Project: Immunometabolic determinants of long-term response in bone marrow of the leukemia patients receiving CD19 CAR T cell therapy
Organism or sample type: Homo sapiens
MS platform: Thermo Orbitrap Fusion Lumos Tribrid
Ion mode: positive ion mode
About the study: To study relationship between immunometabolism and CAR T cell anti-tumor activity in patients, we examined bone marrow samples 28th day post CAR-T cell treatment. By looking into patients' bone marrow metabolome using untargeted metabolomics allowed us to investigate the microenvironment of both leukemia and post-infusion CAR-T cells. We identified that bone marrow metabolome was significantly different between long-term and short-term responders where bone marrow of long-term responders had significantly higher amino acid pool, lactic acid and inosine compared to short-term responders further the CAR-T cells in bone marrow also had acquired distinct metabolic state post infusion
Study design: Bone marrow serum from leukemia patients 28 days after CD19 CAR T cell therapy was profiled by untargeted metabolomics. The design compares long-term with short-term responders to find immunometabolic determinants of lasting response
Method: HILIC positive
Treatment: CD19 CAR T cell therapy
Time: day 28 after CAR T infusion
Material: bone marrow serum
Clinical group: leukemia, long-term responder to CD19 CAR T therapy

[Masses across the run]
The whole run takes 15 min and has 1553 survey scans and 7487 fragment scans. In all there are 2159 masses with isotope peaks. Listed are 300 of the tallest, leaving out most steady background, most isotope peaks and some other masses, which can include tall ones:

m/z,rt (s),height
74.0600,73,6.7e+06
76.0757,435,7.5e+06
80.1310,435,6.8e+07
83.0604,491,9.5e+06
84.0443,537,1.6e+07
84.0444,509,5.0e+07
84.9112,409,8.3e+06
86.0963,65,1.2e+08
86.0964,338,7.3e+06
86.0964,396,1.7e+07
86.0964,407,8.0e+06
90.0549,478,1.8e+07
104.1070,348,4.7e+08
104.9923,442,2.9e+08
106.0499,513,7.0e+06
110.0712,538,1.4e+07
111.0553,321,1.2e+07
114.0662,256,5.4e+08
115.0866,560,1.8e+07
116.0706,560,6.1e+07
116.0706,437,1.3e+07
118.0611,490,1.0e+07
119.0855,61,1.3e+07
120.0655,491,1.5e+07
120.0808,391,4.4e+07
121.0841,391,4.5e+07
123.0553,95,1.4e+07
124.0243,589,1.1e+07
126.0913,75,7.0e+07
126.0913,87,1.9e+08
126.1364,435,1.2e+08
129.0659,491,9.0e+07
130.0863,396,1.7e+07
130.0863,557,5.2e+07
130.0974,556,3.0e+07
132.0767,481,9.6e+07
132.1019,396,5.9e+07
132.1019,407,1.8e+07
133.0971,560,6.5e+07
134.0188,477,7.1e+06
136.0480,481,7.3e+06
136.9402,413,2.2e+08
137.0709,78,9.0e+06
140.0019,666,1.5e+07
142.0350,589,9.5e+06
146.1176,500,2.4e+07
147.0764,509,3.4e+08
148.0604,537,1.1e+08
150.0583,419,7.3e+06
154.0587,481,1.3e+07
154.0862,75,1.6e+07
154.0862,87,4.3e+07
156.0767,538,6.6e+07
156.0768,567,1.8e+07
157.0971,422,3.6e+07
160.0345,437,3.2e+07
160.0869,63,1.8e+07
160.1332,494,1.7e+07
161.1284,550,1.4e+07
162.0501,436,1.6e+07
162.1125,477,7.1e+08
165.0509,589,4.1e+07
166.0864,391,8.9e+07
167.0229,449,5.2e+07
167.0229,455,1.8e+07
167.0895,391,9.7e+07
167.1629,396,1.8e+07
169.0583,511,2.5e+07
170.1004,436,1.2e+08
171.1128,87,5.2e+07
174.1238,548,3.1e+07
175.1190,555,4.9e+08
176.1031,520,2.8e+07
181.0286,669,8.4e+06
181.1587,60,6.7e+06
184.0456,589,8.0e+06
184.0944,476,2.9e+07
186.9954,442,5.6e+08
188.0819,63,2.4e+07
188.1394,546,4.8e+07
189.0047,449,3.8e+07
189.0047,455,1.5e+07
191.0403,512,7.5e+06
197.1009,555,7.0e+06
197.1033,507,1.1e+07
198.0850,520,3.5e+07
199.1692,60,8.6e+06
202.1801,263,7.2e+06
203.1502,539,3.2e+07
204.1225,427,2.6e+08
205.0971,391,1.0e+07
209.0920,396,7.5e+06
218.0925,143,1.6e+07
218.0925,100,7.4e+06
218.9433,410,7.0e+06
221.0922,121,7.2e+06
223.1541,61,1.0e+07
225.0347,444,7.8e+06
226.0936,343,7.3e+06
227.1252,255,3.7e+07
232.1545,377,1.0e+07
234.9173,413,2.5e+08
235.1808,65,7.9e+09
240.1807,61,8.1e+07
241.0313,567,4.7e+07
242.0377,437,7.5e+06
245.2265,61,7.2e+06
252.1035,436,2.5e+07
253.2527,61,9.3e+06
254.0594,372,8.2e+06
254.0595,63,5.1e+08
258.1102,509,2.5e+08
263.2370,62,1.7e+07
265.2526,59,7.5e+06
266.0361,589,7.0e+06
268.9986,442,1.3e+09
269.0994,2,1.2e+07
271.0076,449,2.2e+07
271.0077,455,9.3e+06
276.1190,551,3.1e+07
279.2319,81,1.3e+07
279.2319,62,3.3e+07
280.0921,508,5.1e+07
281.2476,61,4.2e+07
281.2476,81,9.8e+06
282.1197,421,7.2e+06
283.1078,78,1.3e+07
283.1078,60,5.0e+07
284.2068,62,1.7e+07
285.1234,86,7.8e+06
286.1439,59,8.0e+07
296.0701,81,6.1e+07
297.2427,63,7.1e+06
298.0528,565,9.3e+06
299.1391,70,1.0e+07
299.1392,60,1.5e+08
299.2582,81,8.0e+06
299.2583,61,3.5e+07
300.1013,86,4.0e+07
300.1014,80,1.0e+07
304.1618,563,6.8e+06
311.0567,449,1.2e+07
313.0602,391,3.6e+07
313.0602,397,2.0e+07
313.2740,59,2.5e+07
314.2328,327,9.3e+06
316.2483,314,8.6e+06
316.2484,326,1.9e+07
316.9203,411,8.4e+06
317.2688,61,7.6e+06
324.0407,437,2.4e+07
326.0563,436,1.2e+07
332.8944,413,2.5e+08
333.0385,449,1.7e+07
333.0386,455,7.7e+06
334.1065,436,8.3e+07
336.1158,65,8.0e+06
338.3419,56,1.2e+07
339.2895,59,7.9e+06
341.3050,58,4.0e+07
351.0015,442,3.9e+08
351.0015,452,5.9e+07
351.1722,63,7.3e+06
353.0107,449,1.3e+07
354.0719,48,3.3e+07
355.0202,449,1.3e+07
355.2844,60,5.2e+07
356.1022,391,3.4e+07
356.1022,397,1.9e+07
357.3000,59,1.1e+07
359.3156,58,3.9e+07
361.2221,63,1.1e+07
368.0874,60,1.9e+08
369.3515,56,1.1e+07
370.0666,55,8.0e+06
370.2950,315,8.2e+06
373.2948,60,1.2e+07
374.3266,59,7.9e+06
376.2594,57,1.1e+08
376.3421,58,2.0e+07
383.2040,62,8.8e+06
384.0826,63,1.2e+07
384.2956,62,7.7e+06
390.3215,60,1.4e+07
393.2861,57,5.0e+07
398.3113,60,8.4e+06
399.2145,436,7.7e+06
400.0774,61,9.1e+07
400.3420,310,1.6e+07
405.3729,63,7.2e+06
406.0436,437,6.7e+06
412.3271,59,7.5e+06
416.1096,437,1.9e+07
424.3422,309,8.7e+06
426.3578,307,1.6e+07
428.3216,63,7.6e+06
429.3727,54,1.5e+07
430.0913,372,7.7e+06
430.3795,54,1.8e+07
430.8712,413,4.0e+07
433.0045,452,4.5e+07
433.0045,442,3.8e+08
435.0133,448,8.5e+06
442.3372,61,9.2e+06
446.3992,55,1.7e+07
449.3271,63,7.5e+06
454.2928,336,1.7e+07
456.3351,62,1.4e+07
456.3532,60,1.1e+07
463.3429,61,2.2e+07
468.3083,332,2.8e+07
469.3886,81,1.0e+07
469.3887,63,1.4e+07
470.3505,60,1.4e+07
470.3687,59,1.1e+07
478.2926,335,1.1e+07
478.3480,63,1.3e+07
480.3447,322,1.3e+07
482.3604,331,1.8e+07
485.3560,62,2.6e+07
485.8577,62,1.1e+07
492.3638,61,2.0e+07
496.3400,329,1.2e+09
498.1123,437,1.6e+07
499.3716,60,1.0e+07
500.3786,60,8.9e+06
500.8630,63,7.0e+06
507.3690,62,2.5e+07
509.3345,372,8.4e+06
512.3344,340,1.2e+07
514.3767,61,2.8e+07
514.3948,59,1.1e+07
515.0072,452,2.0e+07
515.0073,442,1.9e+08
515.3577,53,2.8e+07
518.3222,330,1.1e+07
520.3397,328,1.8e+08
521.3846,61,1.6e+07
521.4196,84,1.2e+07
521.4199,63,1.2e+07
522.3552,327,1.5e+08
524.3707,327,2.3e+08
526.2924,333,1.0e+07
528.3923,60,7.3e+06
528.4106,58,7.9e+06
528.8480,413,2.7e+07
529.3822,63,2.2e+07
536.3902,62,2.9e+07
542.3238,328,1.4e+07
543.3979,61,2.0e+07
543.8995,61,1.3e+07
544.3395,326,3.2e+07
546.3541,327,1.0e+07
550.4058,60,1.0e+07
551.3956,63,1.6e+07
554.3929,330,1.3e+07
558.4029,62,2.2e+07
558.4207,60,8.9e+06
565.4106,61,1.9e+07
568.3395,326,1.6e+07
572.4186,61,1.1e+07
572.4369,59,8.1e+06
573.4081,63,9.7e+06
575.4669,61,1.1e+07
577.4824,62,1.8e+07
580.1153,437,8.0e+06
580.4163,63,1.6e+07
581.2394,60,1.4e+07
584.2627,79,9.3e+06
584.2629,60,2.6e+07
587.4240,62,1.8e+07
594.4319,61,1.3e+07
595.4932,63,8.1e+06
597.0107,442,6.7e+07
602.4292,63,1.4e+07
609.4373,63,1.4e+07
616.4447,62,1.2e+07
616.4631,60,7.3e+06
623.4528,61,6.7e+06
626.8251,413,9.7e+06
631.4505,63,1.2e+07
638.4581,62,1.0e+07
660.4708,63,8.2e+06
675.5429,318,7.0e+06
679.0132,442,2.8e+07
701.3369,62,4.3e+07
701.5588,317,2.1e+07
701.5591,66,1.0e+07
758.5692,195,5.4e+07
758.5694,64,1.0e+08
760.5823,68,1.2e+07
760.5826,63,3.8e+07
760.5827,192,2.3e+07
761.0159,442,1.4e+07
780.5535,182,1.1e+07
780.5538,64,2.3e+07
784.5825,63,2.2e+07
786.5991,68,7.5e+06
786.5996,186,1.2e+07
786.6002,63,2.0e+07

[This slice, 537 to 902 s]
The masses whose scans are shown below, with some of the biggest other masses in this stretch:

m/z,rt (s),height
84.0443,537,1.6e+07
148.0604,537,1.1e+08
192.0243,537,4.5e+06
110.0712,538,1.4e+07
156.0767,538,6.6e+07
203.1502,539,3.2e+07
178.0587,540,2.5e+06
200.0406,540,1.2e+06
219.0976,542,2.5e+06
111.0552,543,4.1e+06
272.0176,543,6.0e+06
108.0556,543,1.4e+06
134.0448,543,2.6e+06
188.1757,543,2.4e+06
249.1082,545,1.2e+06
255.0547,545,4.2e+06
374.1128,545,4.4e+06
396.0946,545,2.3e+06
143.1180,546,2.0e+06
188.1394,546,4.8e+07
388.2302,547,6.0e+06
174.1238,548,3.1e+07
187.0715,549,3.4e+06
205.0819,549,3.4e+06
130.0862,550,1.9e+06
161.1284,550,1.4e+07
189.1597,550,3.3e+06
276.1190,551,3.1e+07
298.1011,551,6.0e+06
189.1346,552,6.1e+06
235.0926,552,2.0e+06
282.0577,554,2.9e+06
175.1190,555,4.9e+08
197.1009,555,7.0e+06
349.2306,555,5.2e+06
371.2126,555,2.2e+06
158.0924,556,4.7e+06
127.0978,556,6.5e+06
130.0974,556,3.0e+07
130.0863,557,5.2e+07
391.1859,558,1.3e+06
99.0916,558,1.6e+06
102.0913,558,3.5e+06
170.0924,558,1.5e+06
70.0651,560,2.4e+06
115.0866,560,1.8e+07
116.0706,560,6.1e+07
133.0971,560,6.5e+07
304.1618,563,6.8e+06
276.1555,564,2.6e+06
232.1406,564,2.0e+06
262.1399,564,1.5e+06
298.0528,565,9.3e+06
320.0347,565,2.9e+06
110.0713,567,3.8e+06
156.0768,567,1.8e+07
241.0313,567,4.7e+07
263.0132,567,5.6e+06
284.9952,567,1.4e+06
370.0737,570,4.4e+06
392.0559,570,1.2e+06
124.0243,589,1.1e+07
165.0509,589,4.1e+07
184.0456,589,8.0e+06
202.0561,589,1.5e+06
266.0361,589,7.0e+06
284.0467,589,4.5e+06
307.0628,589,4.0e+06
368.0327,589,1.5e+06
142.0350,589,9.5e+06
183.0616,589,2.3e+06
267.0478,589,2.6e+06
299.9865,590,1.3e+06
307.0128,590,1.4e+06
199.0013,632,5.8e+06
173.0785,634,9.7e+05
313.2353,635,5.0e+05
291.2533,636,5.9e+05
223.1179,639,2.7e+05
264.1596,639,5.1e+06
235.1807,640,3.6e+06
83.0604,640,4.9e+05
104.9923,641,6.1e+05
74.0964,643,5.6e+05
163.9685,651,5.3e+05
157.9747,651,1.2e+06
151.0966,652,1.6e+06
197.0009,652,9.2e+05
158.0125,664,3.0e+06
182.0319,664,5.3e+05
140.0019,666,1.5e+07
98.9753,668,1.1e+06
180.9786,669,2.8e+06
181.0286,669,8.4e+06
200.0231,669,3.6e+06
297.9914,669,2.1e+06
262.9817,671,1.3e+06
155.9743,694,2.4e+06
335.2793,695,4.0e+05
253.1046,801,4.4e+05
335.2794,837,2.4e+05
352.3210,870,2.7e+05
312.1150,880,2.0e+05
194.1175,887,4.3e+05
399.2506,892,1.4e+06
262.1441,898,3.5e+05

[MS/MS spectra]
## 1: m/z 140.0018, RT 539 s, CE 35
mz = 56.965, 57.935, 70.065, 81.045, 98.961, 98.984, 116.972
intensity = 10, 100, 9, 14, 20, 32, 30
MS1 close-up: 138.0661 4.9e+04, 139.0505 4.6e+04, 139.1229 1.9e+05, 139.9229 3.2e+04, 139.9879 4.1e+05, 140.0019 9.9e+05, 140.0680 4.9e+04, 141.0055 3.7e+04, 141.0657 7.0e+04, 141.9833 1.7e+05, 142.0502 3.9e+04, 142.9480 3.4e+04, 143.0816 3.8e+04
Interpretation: Likely inorganic or metal-containing ion.

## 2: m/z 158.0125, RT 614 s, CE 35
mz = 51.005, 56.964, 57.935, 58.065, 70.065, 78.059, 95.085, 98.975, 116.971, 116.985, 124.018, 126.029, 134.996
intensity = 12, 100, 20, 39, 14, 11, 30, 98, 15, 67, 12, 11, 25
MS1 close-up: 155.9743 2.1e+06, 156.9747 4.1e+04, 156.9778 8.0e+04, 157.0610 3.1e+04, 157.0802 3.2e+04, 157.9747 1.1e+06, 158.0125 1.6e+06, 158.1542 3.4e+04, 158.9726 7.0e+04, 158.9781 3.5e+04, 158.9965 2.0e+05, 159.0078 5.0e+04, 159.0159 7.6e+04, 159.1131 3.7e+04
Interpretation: Likely inorganic or metal-containing ion.

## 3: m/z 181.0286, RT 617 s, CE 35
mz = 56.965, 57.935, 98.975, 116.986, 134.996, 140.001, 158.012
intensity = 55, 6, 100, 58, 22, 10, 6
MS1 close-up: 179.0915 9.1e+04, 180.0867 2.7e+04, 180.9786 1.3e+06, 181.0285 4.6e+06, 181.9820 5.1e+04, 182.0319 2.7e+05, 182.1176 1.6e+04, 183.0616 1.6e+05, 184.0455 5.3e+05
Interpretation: Likely inorganic or metal-containing ion.

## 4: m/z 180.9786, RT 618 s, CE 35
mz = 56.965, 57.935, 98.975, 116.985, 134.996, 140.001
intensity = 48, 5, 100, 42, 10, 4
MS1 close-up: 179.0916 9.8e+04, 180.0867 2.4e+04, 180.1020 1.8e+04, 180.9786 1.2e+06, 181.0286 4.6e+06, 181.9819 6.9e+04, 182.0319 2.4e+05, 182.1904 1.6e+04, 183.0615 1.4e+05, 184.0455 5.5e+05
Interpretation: Likely inorganic or metal-containing ion. The spectrum may be mixed.

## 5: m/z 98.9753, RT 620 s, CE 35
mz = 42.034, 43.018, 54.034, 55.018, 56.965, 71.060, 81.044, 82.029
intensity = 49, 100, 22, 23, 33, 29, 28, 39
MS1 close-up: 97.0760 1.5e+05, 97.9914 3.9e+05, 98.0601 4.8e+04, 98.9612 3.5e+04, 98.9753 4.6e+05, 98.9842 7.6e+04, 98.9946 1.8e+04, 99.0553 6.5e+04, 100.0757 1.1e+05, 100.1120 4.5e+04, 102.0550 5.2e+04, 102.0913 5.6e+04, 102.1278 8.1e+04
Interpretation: Losses from the precursor: C2H2O to 56.965.

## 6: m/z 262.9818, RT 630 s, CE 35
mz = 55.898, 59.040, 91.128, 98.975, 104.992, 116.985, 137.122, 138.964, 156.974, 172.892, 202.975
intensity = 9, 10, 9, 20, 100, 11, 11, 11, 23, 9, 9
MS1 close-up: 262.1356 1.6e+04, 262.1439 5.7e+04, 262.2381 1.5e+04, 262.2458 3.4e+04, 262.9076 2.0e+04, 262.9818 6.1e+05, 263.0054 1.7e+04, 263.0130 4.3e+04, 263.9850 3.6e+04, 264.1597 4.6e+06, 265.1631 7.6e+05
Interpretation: Likely inorganic or metal-containing ion.

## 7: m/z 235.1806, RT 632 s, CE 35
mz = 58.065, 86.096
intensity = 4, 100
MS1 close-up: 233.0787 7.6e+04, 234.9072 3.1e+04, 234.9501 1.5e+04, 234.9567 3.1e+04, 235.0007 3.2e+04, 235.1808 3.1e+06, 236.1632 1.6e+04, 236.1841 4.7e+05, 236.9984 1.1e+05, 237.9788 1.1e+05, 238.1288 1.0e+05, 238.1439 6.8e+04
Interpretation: Likely formula C14H22N2O ([M+H]+, ion C14H23N2O+).
Peak formulas, by exact mass:
86.096 C5H12N+

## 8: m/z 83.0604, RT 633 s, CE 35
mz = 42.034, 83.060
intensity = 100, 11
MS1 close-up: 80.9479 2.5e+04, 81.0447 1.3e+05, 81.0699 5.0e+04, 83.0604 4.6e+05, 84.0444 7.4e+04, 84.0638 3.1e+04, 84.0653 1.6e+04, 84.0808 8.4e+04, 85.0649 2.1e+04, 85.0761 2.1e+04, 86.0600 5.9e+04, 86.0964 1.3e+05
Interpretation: Composition C4H7N2+; not identified further. May be an in-source fragment.
Peak formulas, by exact mass:
42.034 C2H4N+ (C2H3N lost)
83.060 C4H7N2+ precursor

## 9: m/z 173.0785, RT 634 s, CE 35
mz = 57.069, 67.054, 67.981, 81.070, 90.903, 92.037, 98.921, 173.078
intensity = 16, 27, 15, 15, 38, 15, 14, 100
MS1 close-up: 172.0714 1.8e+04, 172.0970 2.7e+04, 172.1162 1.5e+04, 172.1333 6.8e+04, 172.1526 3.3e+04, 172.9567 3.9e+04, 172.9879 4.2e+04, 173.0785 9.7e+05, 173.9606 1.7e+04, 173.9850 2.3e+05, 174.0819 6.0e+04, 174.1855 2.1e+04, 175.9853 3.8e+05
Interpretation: Tentative composition C6H14NaO4+. This scan alone may not settle the call.

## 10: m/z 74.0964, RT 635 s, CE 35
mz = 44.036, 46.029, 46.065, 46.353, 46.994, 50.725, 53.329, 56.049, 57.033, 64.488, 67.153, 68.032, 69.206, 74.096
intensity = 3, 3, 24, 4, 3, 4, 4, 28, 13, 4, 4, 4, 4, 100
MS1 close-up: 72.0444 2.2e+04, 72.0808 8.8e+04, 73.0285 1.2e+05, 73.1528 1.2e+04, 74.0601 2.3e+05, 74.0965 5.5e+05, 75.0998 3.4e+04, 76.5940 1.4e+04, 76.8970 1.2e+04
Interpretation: Composition C4H12N+; not identified further.

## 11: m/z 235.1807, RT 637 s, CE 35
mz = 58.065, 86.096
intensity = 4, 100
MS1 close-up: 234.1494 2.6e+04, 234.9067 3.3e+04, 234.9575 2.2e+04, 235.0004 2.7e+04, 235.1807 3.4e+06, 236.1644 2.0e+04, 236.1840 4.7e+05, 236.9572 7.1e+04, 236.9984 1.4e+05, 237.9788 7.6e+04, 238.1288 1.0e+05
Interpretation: Likely formula C14H22N2O ([M+H]+, ion C14H23N2O+).
Peak formulas, by exact mass:
86.096 C5H12N+

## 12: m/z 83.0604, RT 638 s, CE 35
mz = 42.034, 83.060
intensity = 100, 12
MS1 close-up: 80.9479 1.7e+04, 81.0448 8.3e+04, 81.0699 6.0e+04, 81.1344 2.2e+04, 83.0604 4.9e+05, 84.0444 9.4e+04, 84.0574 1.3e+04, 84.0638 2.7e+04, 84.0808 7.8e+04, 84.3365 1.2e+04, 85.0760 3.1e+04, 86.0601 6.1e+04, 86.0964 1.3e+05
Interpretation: Composition C4H7N2+; not identified further. May be an in-source fragment.
Peak formulas, by exact mass:
42.034 C2H4N+ (C2H3N lost)
83.060 C4H7N2+ precursor

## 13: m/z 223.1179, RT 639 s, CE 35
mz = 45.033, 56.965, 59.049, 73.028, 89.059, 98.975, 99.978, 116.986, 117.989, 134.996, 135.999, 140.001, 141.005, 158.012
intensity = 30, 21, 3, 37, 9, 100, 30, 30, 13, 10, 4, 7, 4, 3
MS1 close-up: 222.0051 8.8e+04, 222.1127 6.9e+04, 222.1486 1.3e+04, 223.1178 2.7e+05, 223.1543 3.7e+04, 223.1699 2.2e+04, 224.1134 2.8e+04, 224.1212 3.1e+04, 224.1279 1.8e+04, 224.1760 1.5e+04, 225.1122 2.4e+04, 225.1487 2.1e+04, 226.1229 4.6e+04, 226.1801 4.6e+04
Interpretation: Tentative composition C9H19O6+. Some main peaks are unassigned, so the spectrum may be mixed.

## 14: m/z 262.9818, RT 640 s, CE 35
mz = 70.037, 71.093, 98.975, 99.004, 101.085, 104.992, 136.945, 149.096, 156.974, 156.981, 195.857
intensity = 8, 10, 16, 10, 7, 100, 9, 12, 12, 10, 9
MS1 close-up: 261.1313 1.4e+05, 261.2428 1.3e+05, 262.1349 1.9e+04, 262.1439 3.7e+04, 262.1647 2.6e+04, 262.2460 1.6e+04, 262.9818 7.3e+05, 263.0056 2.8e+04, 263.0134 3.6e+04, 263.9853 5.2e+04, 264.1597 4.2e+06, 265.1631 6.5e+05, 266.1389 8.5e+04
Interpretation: Likely inorganic or metal-containing ion. This scan alone may not settle the call.

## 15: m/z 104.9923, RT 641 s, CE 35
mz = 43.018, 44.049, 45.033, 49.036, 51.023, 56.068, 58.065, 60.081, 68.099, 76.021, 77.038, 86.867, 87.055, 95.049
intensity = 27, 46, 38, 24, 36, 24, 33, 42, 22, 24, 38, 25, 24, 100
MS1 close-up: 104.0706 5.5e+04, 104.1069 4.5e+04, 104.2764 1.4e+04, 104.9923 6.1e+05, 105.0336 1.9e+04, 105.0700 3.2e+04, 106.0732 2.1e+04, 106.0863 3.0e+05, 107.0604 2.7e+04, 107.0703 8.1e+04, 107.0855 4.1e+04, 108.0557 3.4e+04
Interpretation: Unassigned.

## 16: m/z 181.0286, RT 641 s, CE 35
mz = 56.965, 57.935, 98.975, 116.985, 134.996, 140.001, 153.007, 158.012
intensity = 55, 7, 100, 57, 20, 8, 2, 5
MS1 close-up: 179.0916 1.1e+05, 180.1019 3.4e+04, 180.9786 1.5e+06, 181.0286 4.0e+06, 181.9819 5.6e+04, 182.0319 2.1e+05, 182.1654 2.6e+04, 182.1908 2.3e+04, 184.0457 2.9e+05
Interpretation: Likely inorganic or metal-containing ion.

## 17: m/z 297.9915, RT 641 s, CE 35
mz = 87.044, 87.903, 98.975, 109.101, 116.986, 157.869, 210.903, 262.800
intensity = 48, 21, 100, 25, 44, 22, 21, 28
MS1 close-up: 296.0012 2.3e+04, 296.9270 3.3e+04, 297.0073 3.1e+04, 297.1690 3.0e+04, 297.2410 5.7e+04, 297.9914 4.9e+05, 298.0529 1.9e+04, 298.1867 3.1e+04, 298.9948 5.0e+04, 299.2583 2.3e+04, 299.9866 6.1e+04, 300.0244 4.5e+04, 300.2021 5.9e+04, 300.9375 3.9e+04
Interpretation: Likely inorganic or metal-containing ion.

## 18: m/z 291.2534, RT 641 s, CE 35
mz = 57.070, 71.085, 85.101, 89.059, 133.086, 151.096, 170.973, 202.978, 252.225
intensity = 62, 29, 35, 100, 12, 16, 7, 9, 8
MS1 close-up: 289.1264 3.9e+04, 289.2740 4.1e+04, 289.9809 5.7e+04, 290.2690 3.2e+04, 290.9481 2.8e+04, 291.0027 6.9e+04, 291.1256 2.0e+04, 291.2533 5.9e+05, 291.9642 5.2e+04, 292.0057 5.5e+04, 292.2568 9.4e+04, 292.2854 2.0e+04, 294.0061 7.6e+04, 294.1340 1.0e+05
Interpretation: [M+H]+ of C16H34O4; probably 2-[2-(2-decoxyethoxy)ethoxy]ethanol, CCCCCCCCCCOCCOCCOCCO or a near isomer.
Peak formulas, by exact mass:
57.070 C4H9+
71.085 C5H11+
85.101 C6H13+
151.096 C6H15O4+

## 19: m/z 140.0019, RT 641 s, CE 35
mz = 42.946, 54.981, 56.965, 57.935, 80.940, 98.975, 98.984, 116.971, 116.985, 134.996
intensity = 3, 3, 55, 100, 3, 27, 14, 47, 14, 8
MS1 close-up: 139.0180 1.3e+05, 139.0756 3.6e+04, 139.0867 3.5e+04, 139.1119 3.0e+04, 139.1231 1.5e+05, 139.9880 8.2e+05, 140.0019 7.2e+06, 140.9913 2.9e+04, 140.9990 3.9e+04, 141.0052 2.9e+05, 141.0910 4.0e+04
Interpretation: Likely inorganic or metal-containing ion.

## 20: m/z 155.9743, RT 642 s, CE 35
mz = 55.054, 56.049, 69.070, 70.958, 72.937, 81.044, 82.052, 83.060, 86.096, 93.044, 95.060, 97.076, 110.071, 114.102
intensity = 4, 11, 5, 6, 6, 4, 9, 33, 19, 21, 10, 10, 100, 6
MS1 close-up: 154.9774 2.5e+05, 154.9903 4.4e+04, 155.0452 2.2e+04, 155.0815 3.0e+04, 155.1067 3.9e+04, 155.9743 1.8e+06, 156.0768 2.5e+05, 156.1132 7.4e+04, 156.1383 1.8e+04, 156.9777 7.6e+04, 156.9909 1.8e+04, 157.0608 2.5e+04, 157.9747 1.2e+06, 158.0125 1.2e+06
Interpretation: No confident match or formula.

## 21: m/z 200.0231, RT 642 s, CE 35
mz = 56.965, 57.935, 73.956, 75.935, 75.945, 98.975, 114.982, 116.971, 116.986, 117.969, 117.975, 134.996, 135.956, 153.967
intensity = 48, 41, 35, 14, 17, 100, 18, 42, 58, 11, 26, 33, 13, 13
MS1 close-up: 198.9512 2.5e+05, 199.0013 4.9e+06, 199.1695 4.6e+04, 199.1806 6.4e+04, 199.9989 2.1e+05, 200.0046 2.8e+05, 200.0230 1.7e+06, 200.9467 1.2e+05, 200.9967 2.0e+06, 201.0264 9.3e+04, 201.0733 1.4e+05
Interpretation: Likely inorganic or metal-containing ion.

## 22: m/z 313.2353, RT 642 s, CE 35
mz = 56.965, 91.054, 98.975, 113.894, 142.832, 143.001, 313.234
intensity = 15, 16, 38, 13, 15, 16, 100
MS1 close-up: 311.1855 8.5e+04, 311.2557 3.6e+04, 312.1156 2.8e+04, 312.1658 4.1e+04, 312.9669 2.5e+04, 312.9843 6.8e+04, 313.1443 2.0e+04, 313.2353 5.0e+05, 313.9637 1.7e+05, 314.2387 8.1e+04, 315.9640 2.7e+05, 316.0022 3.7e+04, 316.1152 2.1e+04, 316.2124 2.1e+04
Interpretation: Composition C16H34NaO4+; not identified further. This ion alone may not settle the call.

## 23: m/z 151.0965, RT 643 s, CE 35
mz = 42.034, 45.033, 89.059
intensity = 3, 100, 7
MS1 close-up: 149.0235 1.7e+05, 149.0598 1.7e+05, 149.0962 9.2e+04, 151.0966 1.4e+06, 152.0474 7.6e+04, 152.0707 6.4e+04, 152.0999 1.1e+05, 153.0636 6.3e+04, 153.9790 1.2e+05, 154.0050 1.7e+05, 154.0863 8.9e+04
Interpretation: [M+H]+ of C6H14O4, probably Triethylene glycol, OCCOCCOCCO. Likely class: Organooxygen compounds.
Peak formulas, by exact mass:
45.033 C2H5O+
89.059 C4H9O2+ (*CCOCCO)
Ranked candidates for C6H14O4 [M+H]+:
77% Triethylene glycol, OCCOCCOCCO
23% something else

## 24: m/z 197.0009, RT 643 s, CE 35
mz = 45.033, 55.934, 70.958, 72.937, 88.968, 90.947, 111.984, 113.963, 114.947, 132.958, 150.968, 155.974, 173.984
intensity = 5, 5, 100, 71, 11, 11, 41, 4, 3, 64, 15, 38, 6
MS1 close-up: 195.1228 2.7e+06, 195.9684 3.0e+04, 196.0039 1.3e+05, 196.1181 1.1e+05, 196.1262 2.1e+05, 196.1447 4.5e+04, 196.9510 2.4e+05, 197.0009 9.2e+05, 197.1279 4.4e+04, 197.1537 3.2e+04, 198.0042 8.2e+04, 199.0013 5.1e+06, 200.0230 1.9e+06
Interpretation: Likely inorganic or metal-containing ion.

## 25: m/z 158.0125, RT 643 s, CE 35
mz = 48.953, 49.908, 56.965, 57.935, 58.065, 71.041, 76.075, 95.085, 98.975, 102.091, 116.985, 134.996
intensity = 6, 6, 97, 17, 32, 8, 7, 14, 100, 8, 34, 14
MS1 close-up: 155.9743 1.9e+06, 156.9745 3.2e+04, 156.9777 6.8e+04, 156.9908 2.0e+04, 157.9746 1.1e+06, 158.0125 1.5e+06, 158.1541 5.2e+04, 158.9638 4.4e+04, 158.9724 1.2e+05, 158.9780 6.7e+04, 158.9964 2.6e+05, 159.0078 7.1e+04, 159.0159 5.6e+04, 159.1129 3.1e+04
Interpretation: Likely inorganic or metal-containing ion.

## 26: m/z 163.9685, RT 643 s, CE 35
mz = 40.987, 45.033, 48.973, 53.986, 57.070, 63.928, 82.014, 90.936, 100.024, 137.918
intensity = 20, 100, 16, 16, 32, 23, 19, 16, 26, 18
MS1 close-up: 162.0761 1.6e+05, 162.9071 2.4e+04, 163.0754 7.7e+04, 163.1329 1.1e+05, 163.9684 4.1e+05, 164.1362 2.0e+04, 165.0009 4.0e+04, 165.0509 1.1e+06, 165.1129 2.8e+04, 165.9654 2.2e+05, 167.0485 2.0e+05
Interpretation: Unknown.

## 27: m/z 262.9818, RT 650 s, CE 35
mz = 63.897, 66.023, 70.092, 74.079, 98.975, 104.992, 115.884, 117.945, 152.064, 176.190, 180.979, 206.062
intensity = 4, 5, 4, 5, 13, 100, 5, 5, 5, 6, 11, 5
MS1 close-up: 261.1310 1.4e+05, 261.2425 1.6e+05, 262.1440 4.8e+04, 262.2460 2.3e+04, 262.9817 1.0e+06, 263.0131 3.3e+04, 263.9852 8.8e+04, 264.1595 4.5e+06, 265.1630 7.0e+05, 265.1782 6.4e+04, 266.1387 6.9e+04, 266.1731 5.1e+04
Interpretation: Likely inorganic or metal-containing ion. This scan alone may not settle the call.

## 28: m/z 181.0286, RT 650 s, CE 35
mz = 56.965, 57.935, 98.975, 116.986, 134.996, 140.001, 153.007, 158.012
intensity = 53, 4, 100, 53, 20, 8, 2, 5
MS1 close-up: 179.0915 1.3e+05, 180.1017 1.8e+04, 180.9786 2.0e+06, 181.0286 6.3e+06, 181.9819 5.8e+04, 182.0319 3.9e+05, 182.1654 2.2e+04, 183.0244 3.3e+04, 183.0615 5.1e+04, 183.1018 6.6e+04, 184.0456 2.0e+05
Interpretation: Likely inorganic or metal-containing ion.

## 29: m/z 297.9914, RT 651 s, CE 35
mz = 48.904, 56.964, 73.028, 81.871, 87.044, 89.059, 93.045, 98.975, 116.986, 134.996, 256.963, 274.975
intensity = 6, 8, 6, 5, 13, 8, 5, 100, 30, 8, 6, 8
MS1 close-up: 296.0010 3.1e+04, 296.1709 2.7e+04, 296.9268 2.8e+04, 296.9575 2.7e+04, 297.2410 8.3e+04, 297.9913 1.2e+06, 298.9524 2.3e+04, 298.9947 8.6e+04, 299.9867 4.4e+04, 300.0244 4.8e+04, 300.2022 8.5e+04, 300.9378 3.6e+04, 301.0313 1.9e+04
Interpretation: Likely inorganic or metal-containing ion.

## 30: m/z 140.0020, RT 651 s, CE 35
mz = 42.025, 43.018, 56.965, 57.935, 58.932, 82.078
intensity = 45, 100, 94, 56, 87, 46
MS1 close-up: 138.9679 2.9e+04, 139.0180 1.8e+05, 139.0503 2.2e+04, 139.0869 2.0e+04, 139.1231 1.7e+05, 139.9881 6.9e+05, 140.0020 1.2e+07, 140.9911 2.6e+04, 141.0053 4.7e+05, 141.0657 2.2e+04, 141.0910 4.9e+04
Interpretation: Likely inorganic or metal-containing ion. This scan alone may not settle the call.

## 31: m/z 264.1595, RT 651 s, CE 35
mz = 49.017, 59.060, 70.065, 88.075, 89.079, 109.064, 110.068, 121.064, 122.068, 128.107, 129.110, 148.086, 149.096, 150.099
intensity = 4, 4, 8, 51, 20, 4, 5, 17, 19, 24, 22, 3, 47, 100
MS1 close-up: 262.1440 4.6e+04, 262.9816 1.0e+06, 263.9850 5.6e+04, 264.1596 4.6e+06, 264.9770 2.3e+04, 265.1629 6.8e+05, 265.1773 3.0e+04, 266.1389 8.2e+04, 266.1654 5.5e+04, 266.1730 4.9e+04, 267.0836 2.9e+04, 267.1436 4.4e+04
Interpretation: Likely formula C15H21NO3 ([M+H]+, ion C15H22NO3+). Some main peaks are unassigned, so the spectrum may be mixed.

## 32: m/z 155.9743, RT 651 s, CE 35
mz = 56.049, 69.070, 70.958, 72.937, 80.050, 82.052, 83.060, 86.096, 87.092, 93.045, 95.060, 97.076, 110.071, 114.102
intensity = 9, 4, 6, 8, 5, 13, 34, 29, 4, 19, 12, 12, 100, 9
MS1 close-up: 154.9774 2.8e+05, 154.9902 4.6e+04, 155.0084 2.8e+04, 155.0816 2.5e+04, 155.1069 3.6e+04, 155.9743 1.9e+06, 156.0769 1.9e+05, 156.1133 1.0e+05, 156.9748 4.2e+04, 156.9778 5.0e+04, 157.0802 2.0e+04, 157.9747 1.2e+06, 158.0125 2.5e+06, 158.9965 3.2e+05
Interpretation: No confident match or formula.

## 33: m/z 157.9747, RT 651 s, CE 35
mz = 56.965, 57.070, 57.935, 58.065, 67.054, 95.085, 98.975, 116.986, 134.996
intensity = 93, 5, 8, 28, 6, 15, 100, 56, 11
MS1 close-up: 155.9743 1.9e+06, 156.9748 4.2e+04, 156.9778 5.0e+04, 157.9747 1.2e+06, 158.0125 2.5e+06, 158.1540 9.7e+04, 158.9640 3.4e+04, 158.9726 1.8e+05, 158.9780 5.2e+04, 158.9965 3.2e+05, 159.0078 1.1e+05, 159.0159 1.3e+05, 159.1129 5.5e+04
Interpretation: Likely inorganic or metal-containing ion. The spectrum may be mixed.

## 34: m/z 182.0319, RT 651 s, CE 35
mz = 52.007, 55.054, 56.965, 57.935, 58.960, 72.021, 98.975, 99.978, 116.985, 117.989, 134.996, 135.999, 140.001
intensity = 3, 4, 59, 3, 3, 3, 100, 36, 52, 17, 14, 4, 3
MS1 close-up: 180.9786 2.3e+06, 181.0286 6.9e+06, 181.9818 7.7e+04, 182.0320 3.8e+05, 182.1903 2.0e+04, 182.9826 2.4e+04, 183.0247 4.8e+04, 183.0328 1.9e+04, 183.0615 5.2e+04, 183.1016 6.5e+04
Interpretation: Likely inorganic or metal-containing ion.

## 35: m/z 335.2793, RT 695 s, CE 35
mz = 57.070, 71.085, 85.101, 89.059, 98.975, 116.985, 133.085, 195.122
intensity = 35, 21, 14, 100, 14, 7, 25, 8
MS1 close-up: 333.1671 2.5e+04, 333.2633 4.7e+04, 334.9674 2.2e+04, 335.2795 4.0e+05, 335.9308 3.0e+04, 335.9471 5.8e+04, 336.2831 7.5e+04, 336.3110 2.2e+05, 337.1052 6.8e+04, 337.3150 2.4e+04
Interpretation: Composition C18H39O5+; not identified further.
Peak formulas, by exact mass:
57.070 C4H9+
71.085 C5H11+
85.101 C6H13+
195.122 C8H19O5+

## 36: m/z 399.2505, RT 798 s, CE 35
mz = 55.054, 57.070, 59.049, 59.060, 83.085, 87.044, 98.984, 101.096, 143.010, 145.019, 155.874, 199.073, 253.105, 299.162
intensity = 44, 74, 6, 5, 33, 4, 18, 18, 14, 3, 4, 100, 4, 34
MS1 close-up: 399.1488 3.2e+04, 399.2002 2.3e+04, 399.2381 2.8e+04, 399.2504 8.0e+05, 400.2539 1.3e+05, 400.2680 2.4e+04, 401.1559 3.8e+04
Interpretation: Composition C18H40O7P+; not identified further. Likely class: Organic phosphoric acids and derivatives.
Peak formulas, by exact mass:
55.054 C4H7+
57.070 C4H9+
59.049 C3H7O+
83.085 C6H11+
87.044 C4H7O2+
98.984 H4O4P+
101.096 C6H13O+
143.010 C2H8O5P+
199.073 C6H16O5P+

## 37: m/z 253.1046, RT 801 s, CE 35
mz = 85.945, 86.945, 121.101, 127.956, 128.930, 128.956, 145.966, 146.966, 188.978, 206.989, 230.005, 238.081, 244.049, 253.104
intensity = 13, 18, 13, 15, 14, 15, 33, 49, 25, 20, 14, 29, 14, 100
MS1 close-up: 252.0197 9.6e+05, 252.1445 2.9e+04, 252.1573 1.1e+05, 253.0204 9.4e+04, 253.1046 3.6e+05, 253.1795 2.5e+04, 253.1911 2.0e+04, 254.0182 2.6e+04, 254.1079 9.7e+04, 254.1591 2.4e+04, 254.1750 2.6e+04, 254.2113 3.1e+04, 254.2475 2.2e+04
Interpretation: Small ions: 121.101 C9H13+.

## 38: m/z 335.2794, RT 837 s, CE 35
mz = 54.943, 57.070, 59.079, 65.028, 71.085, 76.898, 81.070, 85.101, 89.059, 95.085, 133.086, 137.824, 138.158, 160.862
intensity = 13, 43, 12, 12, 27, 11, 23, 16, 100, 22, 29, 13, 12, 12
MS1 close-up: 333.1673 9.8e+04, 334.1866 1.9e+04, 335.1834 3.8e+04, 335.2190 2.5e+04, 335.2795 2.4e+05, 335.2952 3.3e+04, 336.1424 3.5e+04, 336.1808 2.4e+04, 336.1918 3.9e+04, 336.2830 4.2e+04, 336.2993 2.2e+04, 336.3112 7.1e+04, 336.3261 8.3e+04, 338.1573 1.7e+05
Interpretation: Likely formula C18H38O5 ([M+H]+, ion C18H39O5+).
Peak formulas, by exact mass:
57.070 C4H9+
71.085 C5H11+
81.070 C6H9+
85.101 C6H13+
95.085 C7H11+
Ranked candidates for C18H38O5 [M+H]+:
63% 2-[2-[2-(2-decoxyethoxy)ethoxy]ethoxy]ethanol, CCCCCCCCCCOCCOCCOCCOCCO
37% something else

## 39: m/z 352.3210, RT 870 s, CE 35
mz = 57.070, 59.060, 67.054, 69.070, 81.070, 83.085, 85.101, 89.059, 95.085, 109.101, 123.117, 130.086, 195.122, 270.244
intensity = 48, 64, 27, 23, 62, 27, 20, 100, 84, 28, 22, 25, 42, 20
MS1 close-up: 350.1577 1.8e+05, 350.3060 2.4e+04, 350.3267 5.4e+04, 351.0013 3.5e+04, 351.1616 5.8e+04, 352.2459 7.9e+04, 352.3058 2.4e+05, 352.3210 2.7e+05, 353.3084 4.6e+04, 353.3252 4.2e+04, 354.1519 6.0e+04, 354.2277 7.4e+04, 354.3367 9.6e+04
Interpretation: Composition C22H42NO2+; not identified further.
Peak formulas, by exact mass:
57.070 C4H9+
67.054 C5H7+
69.070 C5H9+
81.070 C6H9+
83.085 C6H11+
85.101 C6H13+
95.085 C7H11+
109.101 C8H13+
123.117 C9H15+

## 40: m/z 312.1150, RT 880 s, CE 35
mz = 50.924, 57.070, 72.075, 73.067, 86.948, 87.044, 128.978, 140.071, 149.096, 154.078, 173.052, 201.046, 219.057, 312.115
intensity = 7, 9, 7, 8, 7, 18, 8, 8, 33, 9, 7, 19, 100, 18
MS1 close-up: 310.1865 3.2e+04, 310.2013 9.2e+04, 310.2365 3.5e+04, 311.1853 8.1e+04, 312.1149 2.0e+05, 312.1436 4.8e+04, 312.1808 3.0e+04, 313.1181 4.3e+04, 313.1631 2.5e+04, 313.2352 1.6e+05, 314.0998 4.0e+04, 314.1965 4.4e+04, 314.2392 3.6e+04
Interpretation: Candidate ion formulas, none certain: C18H19NO2P+, score 0.75; C19H19ClNO+, score 0.25. Top candidate: [M+H]+ of C18H18NO2P. Small ions: 87.044 C4H7O2+, 57.070 C4H9+.

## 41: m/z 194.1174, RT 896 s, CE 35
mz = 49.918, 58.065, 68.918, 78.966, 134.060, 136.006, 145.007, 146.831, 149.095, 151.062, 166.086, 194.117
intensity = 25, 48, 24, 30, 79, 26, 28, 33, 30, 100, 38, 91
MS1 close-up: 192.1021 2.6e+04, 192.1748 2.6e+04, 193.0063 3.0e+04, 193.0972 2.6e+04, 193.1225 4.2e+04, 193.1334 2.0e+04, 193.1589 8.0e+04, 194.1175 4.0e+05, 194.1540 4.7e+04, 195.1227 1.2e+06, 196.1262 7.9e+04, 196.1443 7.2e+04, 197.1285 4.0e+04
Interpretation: Losses from the precursor: C2H4 to 166.086, CH3NO to 149.095. Small ions: 149.095 C10H13O+, 58.065 C3H8N+.

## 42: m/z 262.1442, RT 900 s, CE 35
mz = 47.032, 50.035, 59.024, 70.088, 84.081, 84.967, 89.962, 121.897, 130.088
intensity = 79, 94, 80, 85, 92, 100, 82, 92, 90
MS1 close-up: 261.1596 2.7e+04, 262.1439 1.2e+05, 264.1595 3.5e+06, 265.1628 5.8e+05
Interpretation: Tentative composition C15H20NO3+. This scan alone may not settle the call. Some main peaks are unassigned, so the spectrum may be mixed.

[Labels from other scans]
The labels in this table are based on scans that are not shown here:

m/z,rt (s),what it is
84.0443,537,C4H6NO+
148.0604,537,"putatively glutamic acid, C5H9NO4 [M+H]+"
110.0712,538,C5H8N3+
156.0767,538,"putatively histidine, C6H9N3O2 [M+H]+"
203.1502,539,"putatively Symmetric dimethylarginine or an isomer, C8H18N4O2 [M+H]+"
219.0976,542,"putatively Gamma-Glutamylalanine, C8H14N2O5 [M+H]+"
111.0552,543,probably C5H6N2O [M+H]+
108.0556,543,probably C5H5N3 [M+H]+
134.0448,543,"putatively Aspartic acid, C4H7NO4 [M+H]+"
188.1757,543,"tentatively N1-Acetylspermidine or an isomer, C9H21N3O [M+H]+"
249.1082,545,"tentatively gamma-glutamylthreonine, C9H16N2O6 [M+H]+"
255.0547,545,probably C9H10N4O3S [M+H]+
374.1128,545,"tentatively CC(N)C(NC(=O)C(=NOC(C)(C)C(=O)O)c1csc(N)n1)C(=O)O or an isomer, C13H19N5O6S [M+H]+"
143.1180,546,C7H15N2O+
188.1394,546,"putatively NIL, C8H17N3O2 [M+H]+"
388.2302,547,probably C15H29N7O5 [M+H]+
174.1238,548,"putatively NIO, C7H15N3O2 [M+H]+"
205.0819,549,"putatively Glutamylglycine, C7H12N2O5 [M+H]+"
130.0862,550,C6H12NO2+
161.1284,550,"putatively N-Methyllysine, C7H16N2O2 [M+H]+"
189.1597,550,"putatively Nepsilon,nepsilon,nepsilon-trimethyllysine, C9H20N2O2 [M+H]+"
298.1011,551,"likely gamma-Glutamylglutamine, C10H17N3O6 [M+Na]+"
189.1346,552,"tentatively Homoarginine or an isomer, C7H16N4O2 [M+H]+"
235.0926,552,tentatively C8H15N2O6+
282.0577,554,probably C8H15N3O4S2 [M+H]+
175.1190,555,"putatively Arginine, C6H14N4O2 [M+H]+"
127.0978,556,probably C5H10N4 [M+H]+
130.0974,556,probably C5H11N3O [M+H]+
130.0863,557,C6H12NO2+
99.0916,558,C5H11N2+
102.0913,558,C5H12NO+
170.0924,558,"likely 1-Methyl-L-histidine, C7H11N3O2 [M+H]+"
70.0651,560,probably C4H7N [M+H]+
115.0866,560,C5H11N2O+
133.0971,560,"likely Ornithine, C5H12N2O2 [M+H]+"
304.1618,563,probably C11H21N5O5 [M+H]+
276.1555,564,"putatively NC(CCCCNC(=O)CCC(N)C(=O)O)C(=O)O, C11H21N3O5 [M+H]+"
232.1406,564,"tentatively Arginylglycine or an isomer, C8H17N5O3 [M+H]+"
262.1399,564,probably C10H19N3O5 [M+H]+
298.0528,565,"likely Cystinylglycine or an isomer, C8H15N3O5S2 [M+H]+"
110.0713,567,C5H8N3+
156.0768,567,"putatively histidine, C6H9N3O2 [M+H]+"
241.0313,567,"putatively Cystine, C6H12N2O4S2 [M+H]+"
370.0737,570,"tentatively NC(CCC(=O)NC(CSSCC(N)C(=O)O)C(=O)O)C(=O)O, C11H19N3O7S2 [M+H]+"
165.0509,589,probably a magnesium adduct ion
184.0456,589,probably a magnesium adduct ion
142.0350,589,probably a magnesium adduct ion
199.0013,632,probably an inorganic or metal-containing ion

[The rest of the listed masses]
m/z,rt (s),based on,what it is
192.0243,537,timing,probably [M+2Na-H]+ of the molecule that gives 148.0604 (putatively glutamic acid)
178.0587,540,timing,probably [M+Na]+ of the molecule that gives 156.0767 (putatively histidine)
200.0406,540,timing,probably [M+2Na-H]+ of the molecule that gives 156.0767 (putatively histidine)
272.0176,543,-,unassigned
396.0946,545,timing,probably [M+Na]+ of the molecule that gives 374.1128 (C13H19N5O6S)
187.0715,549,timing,probably [M+H-H2O]+ of the molecule that gives 205.0819 (putatively Glutamylglycine)
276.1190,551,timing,probably [M+H]+ of the molecule that gives 298.1011 (likely gamma-Glutamylglutamine)
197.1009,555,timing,probably [M+Na]+ of the molecule that gives 175.1190 (putatively Arginine)
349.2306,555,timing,probably [2M+H]+ of the molecule that gives 175.1190 (putatively Arginine)
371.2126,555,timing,probably [2M+Na]+ of the molecule that gives 175.1190 (putatively Arginine)
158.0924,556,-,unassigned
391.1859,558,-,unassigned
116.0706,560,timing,probably [M+H-NH3]+ of the molecule that gives 133.0971 (likely Ornithine)
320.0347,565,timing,probably [M+Na]+ of the molecule that gives 298.0528 (likely Cystinylglycine or an isomer)
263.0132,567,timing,probably [M+Na]+ of the molecule that gives 241.0313 (putatively Cystine)
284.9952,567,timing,probably [M+2Na-H]+ of the molecule that gives 241.0313 (putatively Cystine)
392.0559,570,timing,probably [M+Na]+ of the molecule that gives 370.0737 (tentatively NC(CCC(=O)NC(CSSCC(N)C(=O)O)C(=O)O)C(=O)O)
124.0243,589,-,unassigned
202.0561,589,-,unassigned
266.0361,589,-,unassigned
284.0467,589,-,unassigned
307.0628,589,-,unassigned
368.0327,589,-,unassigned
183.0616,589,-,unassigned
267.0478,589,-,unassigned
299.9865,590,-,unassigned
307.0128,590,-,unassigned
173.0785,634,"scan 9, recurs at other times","tentatively C6H14NaO4+ (perhaps background, or a peak's tail)"
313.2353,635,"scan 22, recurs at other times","probably C16H34NaO4+ (perhaps background, or a peak's tail)"
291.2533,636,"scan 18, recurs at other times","likely 2-[2-(2-decoxyethoxy)ethoxy]ethanol or an isomer, C16H34O4 [M+H]+, usually a lab contaminant (perhaps background, or a peak's tail)"
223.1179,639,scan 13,tentatively C9H19O6+ (the spectrum may be mixed)
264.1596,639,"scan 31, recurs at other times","probably C15H21NO3 [M+H]+ (the spectrum may be mixed) (perhaps background, or a peak's tail)"
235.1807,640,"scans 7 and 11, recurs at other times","probably C14H22N2O [M+H]+ (perhaps background, or a peak's tail)"
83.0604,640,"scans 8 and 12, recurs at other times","C4H7N2+ (perhaps background, or a peak's tail)"
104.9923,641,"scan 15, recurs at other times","unassigned (perhaps background, or a peak's tail)"
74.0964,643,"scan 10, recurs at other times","probably C4H12N+ (perhaps background, or a peak's tail)"
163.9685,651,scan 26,unassigned
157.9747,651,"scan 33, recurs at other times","probably an inorganic or metal-containing ion (perhaps background, or a peak's tail)"
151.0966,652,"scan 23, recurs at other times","likely Triethylene glycol, C6H14O4 [M+H]+, usually a lab contaminant (perhaps background, or a peak's tail)"
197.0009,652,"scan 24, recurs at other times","probably an inorganic or metal-containing ion (perhaps background, or a peak's tail)"
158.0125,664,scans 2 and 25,probably an inorganic or metal-containing ion
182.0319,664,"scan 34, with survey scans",probably an isotope peak of 181.0286
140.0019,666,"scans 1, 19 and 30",probably an inorganic or metal-containing ion
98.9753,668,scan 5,unassigned
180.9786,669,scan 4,probably an inorganic or metal-containing ion
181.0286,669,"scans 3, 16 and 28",probably an inorganic or metal-containing ion
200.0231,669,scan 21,probably an inorganic or metal-containing ion
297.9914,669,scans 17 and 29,probably an inorganic or metal-containing ion
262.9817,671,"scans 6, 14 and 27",probably an inorganic or metal-containing ion
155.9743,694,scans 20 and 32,unassigned
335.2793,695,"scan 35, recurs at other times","C18H39O5+ (perhaps background, or a peak's tail)"
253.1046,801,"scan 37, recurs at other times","unassigned (perhaps background, or a peak's tail)"
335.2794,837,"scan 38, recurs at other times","probably C18H38O5 [M+H]+ (perhaps background, or a peak's tail)"
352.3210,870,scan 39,C22H42NO2+
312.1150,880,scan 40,unassigned
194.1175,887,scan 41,unassigned
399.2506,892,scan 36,C18H40O7P+
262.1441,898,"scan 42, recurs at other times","tentatively C15H20NO3+ (the spectrum may be mixed) (perhaps background, or a peak's tail)"

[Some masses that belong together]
- At 537 s, 2 masses probably come from one molecule, putatively glutamic acid (C5H9NO4): 148.0604 [M+H]+ and 192.0243 [M+2Na-H]+.
- At 538 s, 3 masses probably come from one molecule, putatively histidine (C6H9N3O2): 156.0767 [M+H]+, 178.0587 [M+Na]+ and 200.0406 [M+2Na-H]+.
- At 545 s, 2 masses probably come from one molecule, tentatively CC(N)C(NC(=O)C(=NOC(C)(C)C(=O)O)c1csc(N)n1)C(=O)O or an isomer (C13H19N5O6S): 374.1128 [M+H]+ and 396.0946 [M+Na]+.
- At 549 s, 2 masses probably come from one molecule, putatively Glutamylglycine (C7H12N2O5): 205.0819 [M+H]+ and 187.0715 [M+H-H2O]+.
- At 551 s, 2 masses probably come from one molecule, likely gamma-Glutamylglutamine (C10H17N3O6): 298.1011 [M+Na]+ and 276.1190 [M+H]+.
- At 555 s, 4 masses probably come from one molecule, putatively Arginine (C6H14N4O2): 175.1190 [M+H]+, 197.1009 [M+Na]+, 349.2306 [2M+H]+ and 371.2126 [2M+Na]+.
- At 560 s, 2 masses probably come from one molecule, likely Ornithine (C5H12N2O2): 133.0971 [M+H]+ and 116.0706 [M+H-NH3]+.
- At 565 s, 2 masses probably come from one molecule, likely Cystinylglycine or an isomer (C8H15N3O5S2): 298.0528 [M+H]+ and 320.0347 [M+Na]+.
- At 567 s, 3 masses probably come from one molecule, putatively Cystine (C6H12N2O4S2): 241.0313 [M+H]+, 263.0132 [M+Na]+ and 284.9952 [M+2Na-H]+.
- At 570 s, 2 masses probably come from one molecule, tentatively NC(CCC(=O)NC(CSSCC(N)C(=O)O)C(=O)O)C(=O)O (C11H19N3O7S2): 370.0737 [M+H]+ and 392.0559 [M+Na]+.